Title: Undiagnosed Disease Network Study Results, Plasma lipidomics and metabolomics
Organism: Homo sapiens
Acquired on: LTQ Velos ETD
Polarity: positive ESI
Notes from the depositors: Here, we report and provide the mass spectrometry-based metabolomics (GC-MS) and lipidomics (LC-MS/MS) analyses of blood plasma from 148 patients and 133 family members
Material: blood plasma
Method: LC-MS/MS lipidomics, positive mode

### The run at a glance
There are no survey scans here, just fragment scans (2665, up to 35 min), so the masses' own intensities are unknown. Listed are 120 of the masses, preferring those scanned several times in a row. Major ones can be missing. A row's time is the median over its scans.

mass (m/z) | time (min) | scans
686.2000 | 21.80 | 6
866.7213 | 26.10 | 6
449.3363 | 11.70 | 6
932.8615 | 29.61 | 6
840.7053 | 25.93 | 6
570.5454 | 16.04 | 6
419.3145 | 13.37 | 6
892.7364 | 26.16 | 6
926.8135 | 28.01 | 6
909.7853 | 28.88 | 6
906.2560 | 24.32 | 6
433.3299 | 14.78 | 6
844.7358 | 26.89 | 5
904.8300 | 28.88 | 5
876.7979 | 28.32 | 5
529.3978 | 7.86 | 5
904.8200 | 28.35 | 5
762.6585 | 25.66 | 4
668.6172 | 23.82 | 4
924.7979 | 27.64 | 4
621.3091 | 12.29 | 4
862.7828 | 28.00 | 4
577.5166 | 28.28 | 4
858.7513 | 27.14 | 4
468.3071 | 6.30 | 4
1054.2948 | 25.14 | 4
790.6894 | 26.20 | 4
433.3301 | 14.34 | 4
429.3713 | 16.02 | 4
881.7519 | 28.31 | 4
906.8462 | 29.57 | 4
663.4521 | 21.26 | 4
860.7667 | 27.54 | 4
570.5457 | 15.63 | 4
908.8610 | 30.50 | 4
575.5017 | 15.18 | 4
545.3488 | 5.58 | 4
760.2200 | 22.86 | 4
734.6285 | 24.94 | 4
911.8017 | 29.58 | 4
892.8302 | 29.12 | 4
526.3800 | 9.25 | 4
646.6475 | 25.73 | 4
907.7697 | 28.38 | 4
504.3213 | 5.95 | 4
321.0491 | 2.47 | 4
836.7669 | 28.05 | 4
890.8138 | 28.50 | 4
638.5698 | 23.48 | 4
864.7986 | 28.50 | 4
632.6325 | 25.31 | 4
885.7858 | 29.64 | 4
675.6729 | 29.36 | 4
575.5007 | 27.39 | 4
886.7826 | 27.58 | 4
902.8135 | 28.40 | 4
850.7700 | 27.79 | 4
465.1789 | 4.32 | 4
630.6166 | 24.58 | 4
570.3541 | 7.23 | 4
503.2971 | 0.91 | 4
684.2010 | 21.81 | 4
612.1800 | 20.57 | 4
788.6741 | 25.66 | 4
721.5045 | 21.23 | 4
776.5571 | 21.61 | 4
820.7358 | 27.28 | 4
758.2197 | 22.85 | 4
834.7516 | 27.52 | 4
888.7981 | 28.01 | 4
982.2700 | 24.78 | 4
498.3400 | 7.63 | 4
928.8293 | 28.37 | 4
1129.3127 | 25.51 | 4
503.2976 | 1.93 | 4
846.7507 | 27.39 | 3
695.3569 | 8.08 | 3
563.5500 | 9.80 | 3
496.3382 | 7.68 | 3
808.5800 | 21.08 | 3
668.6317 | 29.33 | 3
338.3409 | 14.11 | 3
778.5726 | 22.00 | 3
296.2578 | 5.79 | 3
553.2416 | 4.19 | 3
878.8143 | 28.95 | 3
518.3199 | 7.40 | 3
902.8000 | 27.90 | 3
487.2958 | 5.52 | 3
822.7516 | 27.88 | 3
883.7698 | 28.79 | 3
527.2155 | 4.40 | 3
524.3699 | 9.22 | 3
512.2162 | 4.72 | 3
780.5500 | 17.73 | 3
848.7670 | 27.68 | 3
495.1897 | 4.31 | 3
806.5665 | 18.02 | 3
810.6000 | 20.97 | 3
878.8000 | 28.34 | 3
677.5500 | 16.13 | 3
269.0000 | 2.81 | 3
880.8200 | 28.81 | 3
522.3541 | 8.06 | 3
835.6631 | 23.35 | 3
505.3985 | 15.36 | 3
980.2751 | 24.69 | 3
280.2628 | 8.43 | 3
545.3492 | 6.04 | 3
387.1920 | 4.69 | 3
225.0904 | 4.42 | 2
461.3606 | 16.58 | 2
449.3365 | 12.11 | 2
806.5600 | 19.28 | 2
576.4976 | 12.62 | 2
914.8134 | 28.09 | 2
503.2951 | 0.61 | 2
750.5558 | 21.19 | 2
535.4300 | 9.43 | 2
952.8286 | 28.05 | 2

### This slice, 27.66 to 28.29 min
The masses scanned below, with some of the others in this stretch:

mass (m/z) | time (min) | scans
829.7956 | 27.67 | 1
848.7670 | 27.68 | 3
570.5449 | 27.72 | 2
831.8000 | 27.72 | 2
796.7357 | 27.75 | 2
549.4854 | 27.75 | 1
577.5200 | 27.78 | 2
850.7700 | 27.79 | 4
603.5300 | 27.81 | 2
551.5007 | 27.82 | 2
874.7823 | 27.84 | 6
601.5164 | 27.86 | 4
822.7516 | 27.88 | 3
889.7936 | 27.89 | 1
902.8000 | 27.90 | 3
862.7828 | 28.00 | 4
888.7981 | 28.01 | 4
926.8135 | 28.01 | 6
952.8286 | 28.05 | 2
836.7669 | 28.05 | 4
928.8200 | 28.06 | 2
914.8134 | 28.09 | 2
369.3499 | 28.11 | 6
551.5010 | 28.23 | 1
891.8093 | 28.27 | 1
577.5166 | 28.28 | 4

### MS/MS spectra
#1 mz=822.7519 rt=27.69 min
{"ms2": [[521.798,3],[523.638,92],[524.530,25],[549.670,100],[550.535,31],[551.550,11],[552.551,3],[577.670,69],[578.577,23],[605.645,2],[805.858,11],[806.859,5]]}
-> Ion formula C51H100NO6+; adduct and structure open. This scan alone may not settle the call.

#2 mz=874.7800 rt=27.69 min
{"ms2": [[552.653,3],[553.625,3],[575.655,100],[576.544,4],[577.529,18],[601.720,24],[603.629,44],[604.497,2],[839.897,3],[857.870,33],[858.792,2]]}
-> Ion formula probably C55H104NO6+. This scan alone may not settle the call.

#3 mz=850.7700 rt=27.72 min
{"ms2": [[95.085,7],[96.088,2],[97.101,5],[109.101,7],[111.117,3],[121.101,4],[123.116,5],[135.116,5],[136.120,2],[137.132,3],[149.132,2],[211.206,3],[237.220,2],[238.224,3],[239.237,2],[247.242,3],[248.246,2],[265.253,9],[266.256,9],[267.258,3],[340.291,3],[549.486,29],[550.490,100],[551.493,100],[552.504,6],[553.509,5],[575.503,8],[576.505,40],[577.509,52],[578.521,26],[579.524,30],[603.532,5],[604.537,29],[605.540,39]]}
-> Ion formula probably C53H102NO6+. The selected precursor is its M+2 isotope peak.

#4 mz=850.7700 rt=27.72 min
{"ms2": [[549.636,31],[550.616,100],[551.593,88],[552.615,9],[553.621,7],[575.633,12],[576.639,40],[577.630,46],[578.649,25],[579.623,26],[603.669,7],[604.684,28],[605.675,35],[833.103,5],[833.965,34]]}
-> Ion formula probably C53H102NO6+. The selected precursor is its M+2 isotope peak.

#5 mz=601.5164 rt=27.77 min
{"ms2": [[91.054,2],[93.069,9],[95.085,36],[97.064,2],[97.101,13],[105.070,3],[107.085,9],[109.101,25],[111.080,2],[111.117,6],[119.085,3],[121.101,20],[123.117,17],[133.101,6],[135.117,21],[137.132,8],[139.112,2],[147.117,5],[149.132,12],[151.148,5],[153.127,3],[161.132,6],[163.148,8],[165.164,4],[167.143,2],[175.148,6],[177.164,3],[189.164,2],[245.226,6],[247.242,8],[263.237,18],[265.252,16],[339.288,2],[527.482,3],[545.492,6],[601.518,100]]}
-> Ion formula probably C39H69O4+.
Assigned peaks: 91.054 C7H7+; 93.069 C7H9+; 95.085 C7H11+; 97.064 C6H9O+; 97.101 C7H13+; 105.070 C8H9+; 107.085 C8H11+; 109.101 C8H13+; 111.080 C7H11O+; 111.117 C8H15+; 119.085 C9H11+; 121.101 C9H13+; 123.117 C9H15+; 133.101 C10H13+; 135.117 C10H15+; 137.132 C10H17+; 139.112 C9H15O+; 147.117 C11H15+; 149.132 C11H17+; 151.148 C11H19+; 153.127 C10H17O+; 161.132 C12H17+; 163.148 C12H19+; 165.164 C12H21+; 167.143 C11H19O+; 175.148 C13H19+; 177.164 C13H21+; 189.164 C14H21+; 245.226 C18H29+; 247.242 C18H31+; 263.237 C18H31O+; 265.252 C18H33O+; 339.288 C21H39O3+; 527.482 C36H63O2+; 545.492 C36H65O3+; 601.518 C39H69O4+ (precursor)

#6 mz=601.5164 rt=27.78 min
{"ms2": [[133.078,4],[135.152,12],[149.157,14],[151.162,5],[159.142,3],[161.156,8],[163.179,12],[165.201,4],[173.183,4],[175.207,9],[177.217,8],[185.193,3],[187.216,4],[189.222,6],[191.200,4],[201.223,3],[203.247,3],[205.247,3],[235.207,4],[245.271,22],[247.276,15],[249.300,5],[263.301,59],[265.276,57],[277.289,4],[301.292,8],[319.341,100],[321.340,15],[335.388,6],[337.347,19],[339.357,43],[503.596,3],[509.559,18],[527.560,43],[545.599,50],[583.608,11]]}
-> Ion formula probably C39H69O4+. This scan alone may not settle the call.

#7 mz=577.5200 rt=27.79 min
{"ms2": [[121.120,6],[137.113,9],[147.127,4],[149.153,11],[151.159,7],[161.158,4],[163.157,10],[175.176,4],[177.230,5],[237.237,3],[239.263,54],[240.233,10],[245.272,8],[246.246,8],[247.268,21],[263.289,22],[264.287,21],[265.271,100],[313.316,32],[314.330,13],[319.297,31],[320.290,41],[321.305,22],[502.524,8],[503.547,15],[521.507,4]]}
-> Ion formula C37H69O4+; adduct and structure open. This scan alone may not settle the call.

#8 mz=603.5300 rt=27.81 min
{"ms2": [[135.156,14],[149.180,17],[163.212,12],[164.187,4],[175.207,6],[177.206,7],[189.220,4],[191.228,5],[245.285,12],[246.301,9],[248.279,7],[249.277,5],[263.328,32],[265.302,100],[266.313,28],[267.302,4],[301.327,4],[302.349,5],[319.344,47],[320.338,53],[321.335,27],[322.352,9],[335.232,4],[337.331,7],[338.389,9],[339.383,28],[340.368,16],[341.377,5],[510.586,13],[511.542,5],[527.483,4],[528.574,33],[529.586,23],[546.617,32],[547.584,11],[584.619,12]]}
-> Ion formula C39H71O4+; adduct and structure open. This scan alone may not settle the call.

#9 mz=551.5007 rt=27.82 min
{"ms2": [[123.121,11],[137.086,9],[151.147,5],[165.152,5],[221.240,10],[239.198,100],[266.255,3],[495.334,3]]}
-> Ion formula C35H67O4+; adduct and structure open. This scan alone may not settle the call.

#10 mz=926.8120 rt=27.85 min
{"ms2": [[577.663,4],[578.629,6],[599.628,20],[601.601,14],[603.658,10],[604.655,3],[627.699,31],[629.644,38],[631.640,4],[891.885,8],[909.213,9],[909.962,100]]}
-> Ion formula probably C59H108NO6+. This scan alone may not settle the call.

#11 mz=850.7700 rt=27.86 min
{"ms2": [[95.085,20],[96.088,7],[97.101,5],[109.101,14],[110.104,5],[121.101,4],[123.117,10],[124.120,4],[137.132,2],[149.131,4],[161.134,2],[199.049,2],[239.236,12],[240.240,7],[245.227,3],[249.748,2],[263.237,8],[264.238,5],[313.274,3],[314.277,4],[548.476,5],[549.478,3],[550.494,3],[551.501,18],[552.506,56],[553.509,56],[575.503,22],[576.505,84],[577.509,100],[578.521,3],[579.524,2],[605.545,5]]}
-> Ion formula probably C53H102NO6+. The selected precursor is its M+2 isotope peak.

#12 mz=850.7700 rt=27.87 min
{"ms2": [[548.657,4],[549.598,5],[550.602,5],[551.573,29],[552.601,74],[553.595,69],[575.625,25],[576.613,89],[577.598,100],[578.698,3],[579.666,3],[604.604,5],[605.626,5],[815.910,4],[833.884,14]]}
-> Ion formula probably C53H102NO6+. The selected precursor is its M+2 isotope peak.

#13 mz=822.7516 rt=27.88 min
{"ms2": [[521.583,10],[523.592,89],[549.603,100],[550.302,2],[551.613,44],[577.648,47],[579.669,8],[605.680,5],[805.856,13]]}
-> Ion formula probably C51H100NO6+.

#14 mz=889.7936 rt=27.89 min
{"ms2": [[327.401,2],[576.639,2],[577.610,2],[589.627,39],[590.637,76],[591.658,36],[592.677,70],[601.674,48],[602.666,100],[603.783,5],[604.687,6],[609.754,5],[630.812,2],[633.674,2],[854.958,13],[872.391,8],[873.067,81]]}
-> Ion formula probably C55H105N2O6+. Another ion of the same compound would help confirm this.

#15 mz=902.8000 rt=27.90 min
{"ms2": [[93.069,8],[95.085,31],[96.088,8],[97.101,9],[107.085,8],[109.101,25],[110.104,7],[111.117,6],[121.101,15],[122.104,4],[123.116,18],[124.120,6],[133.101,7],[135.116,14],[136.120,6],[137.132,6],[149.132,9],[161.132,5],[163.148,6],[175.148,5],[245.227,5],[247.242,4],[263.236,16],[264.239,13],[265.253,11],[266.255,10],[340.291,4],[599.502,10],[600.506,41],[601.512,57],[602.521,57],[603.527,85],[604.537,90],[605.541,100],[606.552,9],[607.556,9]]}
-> Fragments with one fitting formula: 163.148 C12H19+, 161.132 C12H17+, 149.132 C11H17+, 137.132 C10H17+, 135.116 C10H15+, 133.101 C10H13+, 123.116 C9H15+, 121.101 C9H13+, 111.117 C8H15+, 109.101 C8H13+, 107.085 C8H11+, 97.101 C7H13+, 95.085 C7H11+, 93.069 C7H9+.

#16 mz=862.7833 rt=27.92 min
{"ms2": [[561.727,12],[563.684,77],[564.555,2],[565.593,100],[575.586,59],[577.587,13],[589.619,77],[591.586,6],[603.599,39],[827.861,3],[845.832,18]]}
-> Ion formula probably C54H104NO6+.

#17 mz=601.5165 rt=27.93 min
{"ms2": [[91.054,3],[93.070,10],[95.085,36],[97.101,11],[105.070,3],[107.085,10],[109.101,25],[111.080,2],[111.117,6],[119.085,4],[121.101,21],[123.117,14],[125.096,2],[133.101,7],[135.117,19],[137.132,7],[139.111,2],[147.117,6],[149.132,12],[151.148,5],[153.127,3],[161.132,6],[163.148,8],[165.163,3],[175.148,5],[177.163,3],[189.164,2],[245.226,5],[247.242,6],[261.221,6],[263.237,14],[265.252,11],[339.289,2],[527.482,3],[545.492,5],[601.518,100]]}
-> Ion formula probably C39H69O4+.
Assigned peaks: 91.054 C7H7+; 93.070 C7H9+; 95.085 C7H11+; 97.101 C7H13+; 105.070 C8H9+; 107.085 C8H11+; 109.101 C8H13+; 111.080 C7H11O+; 111.117 C8H15+; 119.085 C9H11+; 121.101 C9H13+; 123.117 C9H15+; 125.096 C8H13O+; 133.101 C10H13+; 135.117 C10H15+; 137.132 C10H17+; 139.111 C9H15O+; 147.117 C11H15+; 149.132 C11H17+; 151.148 C11H19+; 153.127 C10H17O+; 161.132 C12H17+; 163.148 C12H19+; 165.163 C12H21+; 175.148 C13H19+; 177.163 C13H21+; 189.164 C14H21+; 245.226 C18H29+; 247.242 C18H31+; 261.221 C18H29O+; 263.237 C18H31O+; 265.252 C18H33O+; 339.289 C21H39O3+; 527.482 C36H63O2+; 545.492 C36H65O3+; 601.518 C39H69O4+ (precursor)

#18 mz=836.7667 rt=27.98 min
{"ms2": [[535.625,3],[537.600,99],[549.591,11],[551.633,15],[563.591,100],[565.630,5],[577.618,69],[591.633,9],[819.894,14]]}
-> Ion formula C52H102NO6+; adduct and structure open. This scan alone may not settle the call.

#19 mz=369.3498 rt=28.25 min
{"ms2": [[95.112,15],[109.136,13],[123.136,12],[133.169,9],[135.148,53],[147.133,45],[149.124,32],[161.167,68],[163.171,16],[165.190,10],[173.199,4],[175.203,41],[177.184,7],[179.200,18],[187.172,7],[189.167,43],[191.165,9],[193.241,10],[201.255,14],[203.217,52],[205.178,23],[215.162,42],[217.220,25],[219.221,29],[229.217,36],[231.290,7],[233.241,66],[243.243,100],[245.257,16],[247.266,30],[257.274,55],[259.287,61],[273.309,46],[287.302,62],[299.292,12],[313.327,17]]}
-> Ion formula probably C27H45+. This scan alone may not settle the call. Some main peaks are unassigned, so the spectrum may be mixed.

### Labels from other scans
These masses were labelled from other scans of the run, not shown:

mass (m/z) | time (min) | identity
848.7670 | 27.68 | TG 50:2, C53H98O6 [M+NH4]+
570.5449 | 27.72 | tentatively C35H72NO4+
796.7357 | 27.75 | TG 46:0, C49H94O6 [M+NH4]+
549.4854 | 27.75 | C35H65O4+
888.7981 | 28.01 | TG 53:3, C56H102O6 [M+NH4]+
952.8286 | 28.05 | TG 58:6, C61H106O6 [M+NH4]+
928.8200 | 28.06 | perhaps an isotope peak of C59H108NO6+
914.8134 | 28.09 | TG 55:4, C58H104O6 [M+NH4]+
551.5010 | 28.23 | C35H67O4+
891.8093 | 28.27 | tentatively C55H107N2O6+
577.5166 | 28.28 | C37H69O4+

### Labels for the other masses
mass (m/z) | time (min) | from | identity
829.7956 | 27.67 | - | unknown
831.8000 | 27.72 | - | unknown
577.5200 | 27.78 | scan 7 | probably C37H69O4+
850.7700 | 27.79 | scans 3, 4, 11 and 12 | perhaps an isotope peak of C53H102NO6+
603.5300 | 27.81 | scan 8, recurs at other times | probably C39H71O4+ (perhaps background, or a peak's tail)
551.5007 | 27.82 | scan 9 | probably C35H67O4+
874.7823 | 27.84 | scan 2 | tentatively C55H104NO6+
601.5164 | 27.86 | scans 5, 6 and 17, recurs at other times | tentatively C39H69O4+ (perhaps background, or a peak's tail)
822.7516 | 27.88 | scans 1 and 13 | probably C51H100NO6+
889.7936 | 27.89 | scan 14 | tentatively C55H105N2O6+
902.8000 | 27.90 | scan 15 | unknown
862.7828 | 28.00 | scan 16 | tentatively C54H104NO6+
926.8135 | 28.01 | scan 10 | tentatively C59H108NO6+
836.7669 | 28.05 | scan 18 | probably C52H102NO6+
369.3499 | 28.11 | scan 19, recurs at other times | tentatively C27H45+ (the spectrum may be mixed) (perhaps background, or a peak's tail)